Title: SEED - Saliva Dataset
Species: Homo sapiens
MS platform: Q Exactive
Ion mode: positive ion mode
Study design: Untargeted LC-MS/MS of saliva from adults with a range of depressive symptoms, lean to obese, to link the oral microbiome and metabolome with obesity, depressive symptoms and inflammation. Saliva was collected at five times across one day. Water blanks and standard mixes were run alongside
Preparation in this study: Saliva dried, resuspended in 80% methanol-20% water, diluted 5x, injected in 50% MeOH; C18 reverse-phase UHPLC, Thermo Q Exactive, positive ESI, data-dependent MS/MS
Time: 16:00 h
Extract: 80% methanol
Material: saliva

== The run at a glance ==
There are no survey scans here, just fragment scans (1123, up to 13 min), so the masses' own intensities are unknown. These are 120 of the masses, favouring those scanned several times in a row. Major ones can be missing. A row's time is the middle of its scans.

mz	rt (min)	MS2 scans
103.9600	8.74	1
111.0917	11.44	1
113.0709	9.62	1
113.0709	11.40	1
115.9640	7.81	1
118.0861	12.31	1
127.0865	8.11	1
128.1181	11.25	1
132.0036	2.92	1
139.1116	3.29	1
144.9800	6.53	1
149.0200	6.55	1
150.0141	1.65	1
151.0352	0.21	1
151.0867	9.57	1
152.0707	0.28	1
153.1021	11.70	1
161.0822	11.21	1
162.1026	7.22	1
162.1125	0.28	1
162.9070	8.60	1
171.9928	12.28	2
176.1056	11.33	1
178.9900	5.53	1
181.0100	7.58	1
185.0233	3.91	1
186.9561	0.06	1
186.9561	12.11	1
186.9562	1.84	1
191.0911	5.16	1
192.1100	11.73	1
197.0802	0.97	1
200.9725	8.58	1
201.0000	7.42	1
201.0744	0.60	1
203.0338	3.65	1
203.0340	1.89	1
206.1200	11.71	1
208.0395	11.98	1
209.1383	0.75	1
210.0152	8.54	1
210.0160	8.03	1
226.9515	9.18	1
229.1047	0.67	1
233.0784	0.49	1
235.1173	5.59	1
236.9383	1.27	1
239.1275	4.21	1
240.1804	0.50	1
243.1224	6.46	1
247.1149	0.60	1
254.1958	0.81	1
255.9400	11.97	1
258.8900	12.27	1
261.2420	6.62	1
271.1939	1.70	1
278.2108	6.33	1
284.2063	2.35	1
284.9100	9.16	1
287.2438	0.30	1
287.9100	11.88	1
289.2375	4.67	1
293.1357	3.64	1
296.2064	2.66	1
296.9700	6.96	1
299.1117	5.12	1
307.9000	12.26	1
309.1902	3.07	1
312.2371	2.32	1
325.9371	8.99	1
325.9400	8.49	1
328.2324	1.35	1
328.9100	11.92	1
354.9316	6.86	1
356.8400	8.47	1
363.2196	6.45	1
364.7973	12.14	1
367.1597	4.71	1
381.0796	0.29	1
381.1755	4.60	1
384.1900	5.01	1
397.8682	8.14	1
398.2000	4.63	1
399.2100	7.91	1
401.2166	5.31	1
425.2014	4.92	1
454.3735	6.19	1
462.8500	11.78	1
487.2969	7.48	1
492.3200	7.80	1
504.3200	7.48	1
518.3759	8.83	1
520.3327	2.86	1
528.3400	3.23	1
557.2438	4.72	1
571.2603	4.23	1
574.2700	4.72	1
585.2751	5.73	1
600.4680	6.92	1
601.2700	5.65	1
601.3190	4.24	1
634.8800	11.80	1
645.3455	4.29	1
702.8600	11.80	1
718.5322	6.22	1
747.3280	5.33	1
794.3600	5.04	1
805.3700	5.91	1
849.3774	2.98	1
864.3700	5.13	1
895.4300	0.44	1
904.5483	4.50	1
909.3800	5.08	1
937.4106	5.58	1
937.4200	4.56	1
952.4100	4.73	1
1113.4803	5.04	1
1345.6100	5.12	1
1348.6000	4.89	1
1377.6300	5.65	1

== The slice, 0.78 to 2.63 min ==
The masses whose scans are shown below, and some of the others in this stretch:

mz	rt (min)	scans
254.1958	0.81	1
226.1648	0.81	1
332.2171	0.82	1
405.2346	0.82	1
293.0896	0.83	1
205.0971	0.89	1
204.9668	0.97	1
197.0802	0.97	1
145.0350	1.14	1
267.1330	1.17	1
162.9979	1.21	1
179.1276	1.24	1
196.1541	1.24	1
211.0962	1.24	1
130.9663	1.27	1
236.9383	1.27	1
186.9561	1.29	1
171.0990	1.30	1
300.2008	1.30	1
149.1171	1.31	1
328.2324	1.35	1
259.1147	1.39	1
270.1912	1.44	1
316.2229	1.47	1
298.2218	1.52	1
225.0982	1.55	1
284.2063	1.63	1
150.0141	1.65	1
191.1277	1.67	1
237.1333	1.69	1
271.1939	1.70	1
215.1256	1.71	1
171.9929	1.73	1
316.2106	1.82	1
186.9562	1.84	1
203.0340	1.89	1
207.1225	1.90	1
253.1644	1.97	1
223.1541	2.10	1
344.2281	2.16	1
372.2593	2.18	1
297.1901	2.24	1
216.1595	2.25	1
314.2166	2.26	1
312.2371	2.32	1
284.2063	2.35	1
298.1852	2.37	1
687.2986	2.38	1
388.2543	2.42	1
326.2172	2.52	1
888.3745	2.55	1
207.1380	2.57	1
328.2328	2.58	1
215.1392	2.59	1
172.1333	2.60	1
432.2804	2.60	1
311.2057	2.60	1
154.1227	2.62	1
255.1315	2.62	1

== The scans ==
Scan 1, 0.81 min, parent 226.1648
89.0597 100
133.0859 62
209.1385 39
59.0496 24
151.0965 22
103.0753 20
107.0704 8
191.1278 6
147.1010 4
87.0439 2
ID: Ion C9H24NO5+, likely [M+NH4]+ of C9H20O5; structure open. Estimated probability 1.00. Likely class: Organooxygen compounds.
Structure candidates for C9H20O5 [M+NH4]+, most likely first: COCCOCCOCCOCCO: 0.45; 3-[2-[2-(2-hydroxyethoxy)ethoxy]ethoxy]propan-1-ol, OCCCOCCOCCOCCO (in silico): 0.05; 1-[2-[2-(2-hydroxyethoxy)ethoxy]ethoxy]propan-2-ol, CC(O)COCCOCCOCCO (in silico): 0.03; not listed: 0.47
Peak formulas, by exact mass: m/z 209.1385 C9H21O5+ (loss of NH3); m/z 191.1278 C9H19O4+ (loss of H2O + NH3); m/z 151.0965 C6H15O4+ (loss of C3H9NO); m/z 147.1010 C7H15O3+; m/z 133.0859 C6H13O3+; m/z 107.0704 C4H11O3+; m/z 103.0753 C5H11O2+; m/z 89.0597 C4H9O2+; m/z 59.0496 C3H7O+

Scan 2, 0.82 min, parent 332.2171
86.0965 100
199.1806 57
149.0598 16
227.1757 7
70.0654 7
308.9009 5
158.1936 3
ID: Ion C15H30N3O5+, likely [M+H]+ of C15H29N3O5; structure open. Estimated probability 0.99. Likely class: Polypeptides.
Peak formulas, by exact mass: m/z 227.1757 C12H23N2O2+; m/z 199.1806 C11H23N2O+; m/z 149.0598 C9H9O2+; m/z 86.0965 C5H12N+; m/z 70.0654 C4H8N+

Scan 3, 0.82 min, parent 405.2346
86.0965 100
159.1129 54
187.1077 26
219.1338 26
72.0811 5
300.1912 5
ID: Ion C17H33N4O7+, likely [M+H]+ of C17H32N4O7; structure open. Estimated probability 1.00. Likely class: Polypeptides.
Structure candidates for C17H32N4O7 [M+H]+, most likely first: CC(C)CC(NC(=O)C(NC(=O)C(N)CO)C(C)C)C(=O)NC(CO)C(=O)O: 0.44; CCC(C)C(NC(=O)C(NC(=O)C(N)CO)C(C)C)C(=O)NC(CO)C(=O)O (in silico): 0.04; not listed: 0.52
Peak formulas, by exact mass: m/z 300.1912 C14H26N3O4+; m/z 219.1338 C9H19N2O4+; m/z 187.1077 C8H15N2O3+; m/z 159.1129 C7H15N2O2+; m/z 86.0965 C5H12N+; m/z 72.0811 C4H10N+

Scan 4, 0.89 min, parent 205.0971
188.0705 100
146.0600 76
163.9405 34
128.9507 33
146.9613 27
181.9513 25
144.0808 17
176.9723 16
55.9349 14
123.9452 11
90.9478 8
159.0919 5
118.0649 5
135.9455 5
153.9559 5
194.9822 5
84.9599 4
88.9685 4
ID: Tentatively Tryptophan, NC(Cc1c[nH]c2ccccc12)C(=O)O (C11H12N2O2, [M+H]+). Estimated probability 0.50. Likely class: Indoles and derivatives. A better scan would help confirm this.
Structure candidates for C11H12N2O2 [M+H]+, most likely first: Tryptophan, NC(Cc1c[nH]c2ccccc12)C(=O)O: 0.50; 2-(1H-indol-3-ylmethylamino)acetic acid, O=C(O)CNCc1c[nH]c2ccccc12: 0.16; not listed: 0.34
Peak formulas, by exact mass: m/z 188.0705 C11H10NO2+ (loss of NH3); m/z 159.0919 C10H11N2+ (loss of CH2O2); m/z 146.0600 C9H8NO+ (loss of C2H5NO); m/z 144.0808 C10H10N+ (loss of CH3NO2); m/z 118.0649 C8H8N+ (loss of C3H5NO2)

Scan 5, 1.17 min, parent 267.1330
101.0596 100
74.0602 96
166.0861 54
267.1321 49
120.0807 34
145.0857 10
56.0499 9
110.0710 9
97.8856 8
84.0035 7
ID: Ion C13H19N2O4+, likely [M+H]+ of C13H18N2O4; structure open. Estimated probability 0.92.
Structure candidates for C13H18N2O4 [M+H]+, most likely first: H-Thr-Phe-OH, CC(O)C(N)C(=O)NC(Cc1ccccc1)C(=O)O: 0.23; not listed: 0.77
Peak formulas, by exact mass: m/z 267.1321 C13H19N2O4+ precursor; m/z 166.0861 C9H12NO2+; m/z 145.0857 C7H13O3+; m/z 120.0807 C8H10N+; m/z 101.0596 C5H9O2+; m/z 74.0602 C3H8NO+; m/z 56.0499 C3H6N+

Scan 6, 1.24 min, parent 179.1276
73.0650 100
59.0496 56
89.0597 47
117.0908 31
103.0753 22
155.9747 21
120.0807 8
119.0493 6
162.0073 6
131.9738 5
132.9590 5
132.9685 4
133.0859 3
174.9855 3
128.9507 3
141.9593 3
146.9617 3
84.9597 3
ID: Ion C8H19O4+, likely [M+H]+ of C8H18O4; structure open. Estimated probability 1.00.
Peak formulas, by exact mass: m/z 117.0908 C6H13O2+ (loss of C2H6O2); m/z 103.0753 C5H11O2+ (loss of C3H8O2); m/z 89.0597 C4H9O2+ (loss of C4H10O2); m/z 73.0650 C4H9O+; m/z 59.0496 C3H7O+

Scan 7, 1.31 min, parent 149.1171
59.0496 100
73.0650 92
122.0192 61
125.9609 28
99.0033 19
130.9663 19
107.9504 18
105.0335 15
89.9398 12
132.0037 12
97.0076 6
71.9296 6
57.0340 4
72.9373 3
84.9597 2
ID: Ion C7H17O3+, likely [M+H]+ of C7H16O3; structure open. Estimated probability 0.94. Likely class: Organooxygen compounds.
Peak formulas, by exact mass: m/z 73.0650 C4H9O+ (loss of C3H8O2); m/z 59.0496 C3H7O+ (loss of C4H10O2); m/z 57.0340 C3H5O+

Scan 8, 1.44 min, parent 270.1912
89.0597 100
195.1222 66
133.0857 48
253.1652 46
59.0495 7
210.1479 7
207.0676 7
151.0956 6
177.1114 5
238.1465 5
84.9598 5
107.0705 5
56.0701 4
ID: Ion C11H28NO6+, likely [M+NH4]+ of C11H24O6; structure open. Estimated probability 0.98. Likely class: Organooxygen compounds.
Structure candidates for C11H24O6 [M+NH4]+, most likely first: CC(CO)OCCOCCOCCOCCO (in silico): 0.10; CC(O)COCCOCCOCCOCCO: 0.10; 2,5,8,11,14-Pentaoxahexadecan-16-ol, COCCOCCOCCOCCOCCO: 0.07; not listed: 0.73
Peak formulas, by exact mass: m/z 253.1652 C11H25O6+ (loss of NH3); m/z 195.1222 C8H19O5+ (loss of C3H9NO); m/z 177.1114 C8H17O4+; m/z 151.0956 C6H15O4+; m/z 133.0857 C6H13O3+; m/z 107.0705 C4H11O3+; m/z 89.0597 C4H9O2+; m/z 59.0495 C3H7O+

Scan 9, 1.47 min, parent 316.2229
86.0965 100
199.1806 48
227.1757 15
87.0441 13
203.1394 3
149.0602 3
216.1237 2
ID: Ion C15H30N3O4+, likely [M+H]+ of C15H29N3O4; structure open. Estimated probability 0.99. Likely class: Polypeptides.
Structure candidates for C15H29N3O4 [M+H]+, most likely first: Ile-Ile-Ala, CCC(C)C(N)C(=O)NC(C(=O)NC(C)C(=O)O)C(C)CC: 0.09; Leu-Leu-Ala, CC(C)CC(N)C(=O)NC(CC(C)C)C(=O)NC(C)C(=O)O: 0.06; Ile-Leu-Ala, CCC(C)C(N)C(=O)NC(CC(C)C)C(=O)NC(C)C(=O)O: 0.06; Leu-Ile-Ala, CCC(C)C(NC(=O)C(N)CC(C)C)C(=O)NC(C)C(=O)O: 0.05; not listed: 0.74
Peak formulas, by exact mass: m/z 227.1757 C12H23N2O2+ (loss of C3H7NO2); m/z 199.1806 C11H23N2O+; m/z 87.0441 C4H7O2+; m/z 86.0965 C5H12N+

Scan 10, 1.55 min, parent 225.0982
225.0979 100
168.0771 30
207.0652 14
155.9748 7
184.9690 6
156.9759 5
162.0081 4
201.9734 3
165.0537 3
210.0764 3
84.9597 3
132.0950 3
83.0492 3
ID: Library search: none. No formula scored well. Low-mass fragments fit 168.0771 C7H10N3O2+, 83.0492 C5H7O+.

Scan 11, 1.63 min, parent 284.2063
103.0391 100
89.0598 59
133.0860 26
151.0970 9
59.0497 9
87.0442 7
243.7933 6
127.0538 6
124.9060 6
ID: Ion formula probably C12H30NO6+. The call may need more than this one scan. Estimated probability 0.68.
Structure candidates for C12H26O6 [M+NH4]+, most likely first: 3,6,9,12,15-Pentaoxaheptadecan-1-ol, CCOCCOCCOCCOCCOCCO: 0.38; not listed: 0.62
Peak formulas, by exact mass: m/z 151.0970 C6H15O4+; m/z 133.0860 C6H13O3+; m/z 103.0391 C4H7O3+; m/z 89.0598 C4H9O2+; m/z 87.0442 C4H7O2+; m/z 59.0497 C3H7O+

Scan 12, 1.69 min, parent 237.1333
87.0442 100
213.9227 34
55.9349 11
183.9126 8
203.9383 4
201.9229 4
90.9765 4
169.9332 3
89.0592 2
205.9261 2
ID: Ion C10H21O6+, likely [M+H]+ of C10H20O6; structure open. Estimated probability 0.99.
Structure candidates for C10H20O6 [M+H]+, most likely first: 2-[2-[2-(2-hydroxyethoxy)ethoxy]ethoxy]ethyl acetate, CC(=O)OCCOCCOCCOCCO (in silico): 0.20; not listed: 0.80
Peak formulas, by exact mass: m/z 87.0442 C4H7O2+

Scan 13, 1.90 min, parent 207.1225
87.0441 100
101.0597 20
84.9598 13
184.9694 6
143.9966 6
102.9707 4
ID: Ion C9H19O5+, likely [M+H]+ of C9H18O5; structure open. Estimated probability 0.97.
Peak formulas, by exact mass: m/z 101.0597 C5H9O2+; m/z 87.0441 C4H7O2+

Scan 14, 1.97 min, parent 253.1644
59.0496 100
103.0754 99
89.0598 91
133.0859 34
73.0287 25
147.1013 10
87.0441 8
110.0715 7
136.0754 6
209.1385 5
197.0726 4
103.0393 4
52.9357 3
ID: C11H24O6, [M+H]+: 2,5,8,11,14-Pentaoxahexadecan-16-ol or an isomer (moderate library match). COCCOCCOCCOCCOCCO.
Peak formulas, by exact mass: m/z 147.1013 C7H15O3+; m/z 133.0859 C6H13O3+; m/z 103.0754 C5H11O2+; m/z 89.0598 C4H9O2+; m/z 87.0441 C4H7O2+; m/z 59.0496 C3H7O+

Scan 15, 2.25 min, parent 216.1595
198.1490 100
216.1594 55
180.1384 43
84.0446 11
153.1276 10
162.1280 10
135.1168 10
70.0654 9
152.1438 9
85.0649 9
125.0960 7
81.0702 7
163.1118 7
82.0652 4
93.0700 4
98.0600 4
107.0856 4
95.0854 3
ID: Ion C11H22NO3+, likely [M+H]+ of C11H21NO3; structure open. Estimated probability 0.93.
Peak formulas, by exact mass: m/z 216.1594 C11H22NO3+ precursor; m/z 198.1490 C11H20NO2+ (loss of H2O); m/z 180.1384 C11H18NO+ (loss of 2 H2O); m/z 163.1118 C11H15O+ (loss of 2 H2O + NH3); m/z 162.1280 C11H16N+ (loss of 3 H2O); m/z 153.1276 C10H17O+ (loss of CH5NO2); m/z 152.1438 C10H18N+ (loss of CH2O2 + H2O); m/z 135.1168 C10H15+; m/z 125.0960 C8H13O+ (loss of C3H9NO2); m/z 85.0649 C5H9O+; m/z 84.0446 C4H6NO+; m/z 82.0652 C5H8N+; m/z 81.0702 C6H9+; m/z 70.0654 C4H8N+

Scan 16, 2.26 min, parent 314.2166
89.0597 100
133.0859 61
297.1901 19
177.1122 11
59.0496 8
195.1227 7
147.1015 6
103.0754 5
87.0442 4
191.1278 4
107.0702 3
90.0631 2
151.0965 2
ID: Ion C13H32NO7+, likely [M+NH4]+ of C13H28O7; structure open. Estimated probability 1.00. Likely class: Organooxygen compounds.
Peak formulas, by exact mass: m/z 297.1901 C13H29O7+ (loss of NH3); m/z 195.1227 C8H19O5+; m/z 147.1015 C7H15O3+; m/z 133.0859 C6H13O3+; m/z 103.0754 C5H11O2+; m/z 89.0597 C4H9O2+; m/z 87.0442 C4H7O2+; m/z 59.0496 C3H7O+

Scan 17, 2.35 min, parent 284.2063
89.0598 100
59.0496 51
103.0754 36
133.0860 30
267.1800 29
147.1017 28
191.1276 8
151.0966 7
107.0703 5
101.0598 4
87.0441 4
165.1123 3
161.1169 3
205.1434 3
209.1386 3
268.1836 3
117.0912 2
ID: Ion C12H30NO6+, likely [M+NH4]+ of C12H26O6; structure open. Estimated probability 1.00. Likely class: Organooxygen compounds.
Structure candidates for C12H26O6 [M+NH4]+, most likely first: CC(CO)OCC(C)OCCOCCOCCO (in silico): 0.05; CC(O)COC(C)COCCOCCOCCO (in silico): 0.05; COCCOCCOCCOCCOC(C)CO: 0.03; not listed: 0.87
Peak formulas, by exact mass: m/z 267.1800 C12H27O6+ (loss of NH3); m/z 191.1276 C9H19O4+; m/z 151.0966 C6H15O4+; m/z 147.1017 C7H15O3+; m/z 133.0860 C6H13O3+; m/z 107.0703 C4H11O3+; m/z 103.0754 C5H11O2+; m/z 101.0598 C5H9O2+; m/z 89.0598 C4H9O2+; m/z 59.0496 C3H7O+

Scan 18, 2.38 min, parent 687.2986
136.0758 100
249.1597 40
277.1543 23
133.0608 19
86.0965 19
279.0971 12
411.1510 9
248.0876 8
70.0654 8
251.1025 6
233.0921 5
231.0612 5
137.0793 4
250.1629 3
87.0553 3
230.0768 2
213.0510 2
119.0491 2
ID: Ion C32H43N6O11+, likely [M+H]+ of C32H42N6O11; structure open. Estimated probability 1.00.
Peak formulas, by exact mass: m/z 411.1510 C17H23N4O8+; m/z 279.0971 C13H15N2O5+; m/z 277.1543 C15H21N2O3+; m/z 251.1025 C12H15N2O4+; m/z 249.1597 C14H21N2O2+; m/z 248.0876 C8H14N3O6+; m/z 233.0921 C12H13N2O3+; m/z 231.0612 C8H11N2O6+; m/z 136.0758 C8H10NO+; m/z 133.0608 C4H9N2O3+; m/z 86.0965 C5H12N+; m/z 70.0654 C4H8N+

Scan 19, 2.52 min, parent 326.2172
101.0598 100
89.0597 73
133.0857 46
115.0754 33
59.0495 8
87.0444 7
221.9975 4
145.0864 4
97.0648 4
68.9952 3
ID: Ion C14H32NO7+, likely [M+NH4]+ of C14H28O7; structure open. Estimated probability 0.95.
Structure candidates for C14H28O7 [M+NH4]+, most likely first: C=COCCOCCOCCOCCOCCOCCO: 0.16; 21-Crown-7, C1COCCOCCOCCOCCOCCOCCO1: 0.04; not listed: 0.80
Peak formulas, by exact mass: m/z 133.0857 C6H13O3+; m/z 115.0754 C6H11O2+; m/z 101.0598 C5H9O2+; m/z 89.0597 C4H9O2+; m/z 87.0444 C4H7O2+; m/z 59.0495 C3H7O+

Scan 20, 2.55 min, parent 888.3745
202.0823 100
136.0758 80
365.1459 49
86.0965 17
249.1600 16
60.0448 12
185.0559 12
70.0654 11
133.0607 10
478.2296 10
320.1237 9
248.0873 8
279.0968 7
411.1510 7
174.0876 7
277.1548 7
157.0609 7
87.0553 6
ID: Ion C39H54N9O15+, likely [M+H]+ of C39H53N9O15; structure open. Estimated probability 0.91. Likely class: Peptidomimetics.
Peak formulas, by exact mass: m/z 320.1237 C15H18N3O5+; m/z 279.0968 C13H15N2O5+; m/z 277.1548 C15H21N2O3+; m/z 249.1600 C14H21N2O2+; m/z 248.0873 C8H14N3O6+; m/z 202.0823 C7H12N3O4+; m/z 185.0559 C7H9N2O4+; m/z 174.0876 C6H12N3O3+; m/z 157.0609 C6H9N2O3+; m/z 136.0758 C8H10NO+; m/z 133.0607 C4H9N2O3+; m/z 87.0553 C3H7N2O+; m/z 86.0965 C5H12N+; m/z 70.0654 C4H8N+; m/z 60.0448 C2H6NO+

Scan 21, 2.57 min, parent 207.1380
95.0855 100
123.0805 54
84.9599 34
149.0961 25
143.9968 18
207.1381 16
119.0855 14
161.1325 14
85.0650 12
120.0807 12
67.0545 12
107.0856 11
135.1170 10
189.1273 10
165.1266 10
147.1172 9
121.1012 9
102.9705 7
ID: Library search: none. No formula scored well. Mass differences fit H2O to 189.1273, CH2O2 to 161.1325. Low-mass fragments fit 161.1325 C12H17+, 149.0961 C10H13O+, 147.1172 C11H15+, 135.1170 C10H15+, 123.0805 C8H11O+, 121.1012 C9H13+, 119.0855 C9H11+, 107.0856 C8H11+, 95.0855 C7H11+, 85.0650 C5H9O+, 67.0545 C5H7+.

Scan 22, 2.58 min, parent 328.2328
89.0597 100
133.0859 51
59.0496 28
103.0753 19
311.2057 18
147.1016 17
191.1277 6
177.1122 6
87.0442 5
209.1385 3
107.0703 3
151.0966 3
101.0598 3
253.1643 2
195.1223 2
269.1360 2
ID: Ion C14H34NO7+, likely [M+NH4]+ of C14H30O7; structure open. Estimated probability 0.99. Likely class: Organooxygen compounds.
Structure candidates for C14H30O7 [M+NH4]+, most likely first: OCCCOCCOCCOCCOCCOCCCO: 0.10; OCCCOCCCOCCOCCOCCOCCO (in silico): 0.05; CC(O)COC(C)COCCOCCOCCOCCO (in silico): 0.04; not listed: 0.81
Peak formulas, by exact mass: m/z 311.2057 C14H31O7+ (loss of NH3); m/z 177.1122 C8H17O4+; m/z 147.1016 C7H15O3+; m/z 133.0859 C6H13O3+; m/z 103.0753 C5H11O2+; m/z 89.0597 C4H9O2+; m/z 87.0442 C4H7O2+; m/z 59.0496 C3H7O+

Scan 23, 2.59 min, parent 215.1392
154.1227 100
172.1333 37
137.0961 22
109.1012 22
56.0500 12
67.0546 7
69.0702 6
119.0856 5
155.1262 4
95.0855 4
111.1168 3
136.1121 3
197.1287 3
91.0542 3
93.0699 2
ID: [M+H]+ of C10H18N2O3, probably Dethiobiotin, CC1NC(=O)NC1CCCCCC(=O)O. Estimated probability 0.78.
Structure candidates for C10H18N2O3 [M+H]+, most likely first: Dethiobiotin, CC1NC(=O)NC1CCCCCC(=O)O: 0.78; not listed: 0.22
Peak formulas, by exact mass: m/z 172.1333 C9H18NO2+ (loss of HNCO); m/z 154.1227 C9H16NO+ (loss of CH3NO2); m/z 137.0961 C9H13O+ (loss of CH6N2O2); m/z 119.0856 C9H11+; m/z 109.1012 C8H13+; m/z 69.0702 C5H9+; m/z 67.0546 C5H7+; m/z 56.0500 C3H6N+

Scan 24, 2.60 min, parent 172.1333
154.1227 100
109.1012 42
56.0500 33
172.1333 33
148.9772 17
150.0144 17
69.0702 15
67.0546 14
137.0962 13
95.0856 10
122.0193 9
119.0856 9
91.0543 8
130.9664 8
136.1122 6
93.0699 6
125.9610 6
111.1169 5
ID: The ion is C9H18NO2+. Estimated probability 1.00.
Peak formulas, by exact mass: m/z 172.1333 C9H18NO2+ precursor; m/z 154.1227 C9H16NO+ (loss of H2O); m/z 137.0962 C9H13O+ (loss of H2O + NH3); m/z 136.1122 C9H14N+ (loss of 2 H2O); m/z 119.0856 C9H11+ (loss of 2 H2O + NH3); m/z 111.1169 C8H15+ (loss of CH3NO2); m/z 109.1012 C8H13+ (loss of CH5NO2); m/z 95.0856 C7H11+ (loss of C2H7NO2); m/z 93.0699 C7H9+; m/z 91.0543 C7H7+; m/z 69.0702 C5H9+; m/z 67.0546 C5H7+; m/z 56.0500 C3H6N+

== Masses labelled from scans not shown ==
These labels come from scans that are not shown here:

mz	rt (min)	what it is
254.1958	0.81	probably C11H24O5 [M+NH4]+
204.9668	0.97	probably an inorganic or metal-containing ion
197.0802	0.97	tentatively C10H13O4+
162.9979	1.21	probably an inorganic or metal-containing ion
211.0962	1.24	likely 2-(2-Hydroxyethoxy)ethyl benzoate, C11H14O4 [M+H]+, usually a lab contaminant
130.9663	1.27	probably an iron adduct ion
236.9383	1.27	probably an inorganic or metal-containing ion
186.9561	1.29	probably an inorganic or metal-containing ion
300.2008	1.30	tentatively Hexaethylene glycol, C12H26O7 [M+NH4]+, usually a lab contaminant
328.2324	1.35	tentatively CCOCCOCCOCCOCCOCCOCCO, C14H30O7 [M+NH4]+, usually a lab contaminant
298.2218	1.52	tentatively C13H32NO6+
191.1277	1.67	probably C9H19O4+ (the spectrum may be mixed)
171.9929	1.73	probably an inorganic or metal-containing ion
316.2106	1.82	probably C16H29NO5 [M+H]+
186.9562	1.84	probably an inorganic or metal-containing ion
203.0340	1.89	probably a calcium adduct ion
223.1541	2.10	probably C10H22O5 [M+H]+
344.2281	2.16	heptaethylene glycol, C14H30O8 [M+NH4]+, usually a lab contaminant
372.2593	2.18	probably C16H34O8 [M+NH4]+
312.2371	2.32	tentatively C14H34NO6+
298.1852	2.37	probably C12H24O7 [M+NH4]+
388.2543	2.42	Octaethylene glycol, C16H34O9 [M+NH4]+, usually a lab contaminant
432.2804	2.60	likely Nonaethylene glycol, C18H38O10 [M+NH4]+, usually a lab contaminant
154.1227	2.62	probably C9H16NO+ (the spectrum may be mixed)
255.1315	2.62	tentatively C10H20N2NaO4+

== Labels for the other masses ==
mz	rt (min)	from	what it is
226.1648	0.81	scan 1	probably C9H20O5 [M+NH4]+
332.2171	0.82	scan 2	probably C15H29N3O5 [M+H]+
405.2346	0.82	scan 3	probably C17H32N4O7 [M+H]+
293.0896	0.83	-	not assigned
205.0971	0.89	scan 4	tentatively Tryptophan, C11H12N2O2 [M+H]+
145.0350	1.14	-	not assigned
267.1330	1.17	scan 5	probably C13H18N2O4 [M+H]+
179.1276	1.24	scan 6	probably C8H18O4 [M+H]+
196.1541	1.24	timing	probably [M+NH4]+ of the molecule that gives 179.1276 (C8H18O4)
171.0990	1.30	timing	probably [M+Na]+ of the molecule that gives 149.1171 (C7H16O3)
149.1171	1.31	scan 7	probably C7H16O3 [M+H]+
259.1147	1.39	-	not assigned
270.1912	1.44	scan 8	probably C11H24O6 [M+NH4]+
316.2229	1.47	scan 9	probably C15H29N3O4 [M+H]+
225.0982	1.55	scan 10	not assigned
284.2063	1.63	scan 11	tentatively C12H30NO6+
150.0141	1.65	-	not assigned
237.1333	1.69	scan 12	probably C10H20O6 [M+H]+
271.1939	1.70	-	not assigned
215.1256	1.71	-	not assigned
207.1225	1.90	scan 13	probably C9H18O5 [M+H]+
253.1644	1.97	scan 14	tentatively 2,5,8,11,14-Pentaoxahexadecan-16-ol or an isomer, C11H24O6 [M+H]+, usually a lab contaminant
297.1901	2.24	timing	probably [M+H]+ of the molecule that gives 314.2166 (C13H28O7)
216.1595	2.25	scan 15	probably C11H21NO3 [M+H]+
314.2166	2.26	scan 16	probably C13H28O7 [M+NH4]+
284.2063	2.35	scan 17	probably C12H26O6 [M+NH4]+
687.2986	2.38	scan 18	probably C32H42N6O11 [M+H]+
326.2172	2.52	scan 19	probably C14H28O7 [M+NH4]+
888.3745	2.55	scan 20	probably C39H53N9O15 [M+H]+
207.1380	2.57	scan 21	not assigned
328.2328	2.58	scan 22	probably C14H30O7 [M+NH4]+
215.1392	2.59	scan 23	likely Dethiobiotin, C10H18N2O3 [M+H]+
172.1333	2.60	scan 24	C9H18NO2+
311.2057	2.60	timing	probably [M+H]+ of the molecule that gives 328.2328 (C14H30O7)

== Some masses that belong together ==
- At 1.24 min, 2 masses probably come from one molecule, C8H18O4: 179.1276 [M+H]+ and 196.1541 [M+NH4]+.
- At 1.31 min, 2 masses probably come from one molecule, C7H16O3: 149.1171 [M+H]+ and 171.0990 [M+Na]+.
- At 2.26 min, 2 masses probably come from one molecule, C13H28O7: 314.2166 [M+NH4]+ and 297.1901 [M+H]+.
- At 2.58 min, 2 masses probably come from one molecule, C14H30O7: 328.2328 [M+NH4]+ and 311.2057 [M+H]+.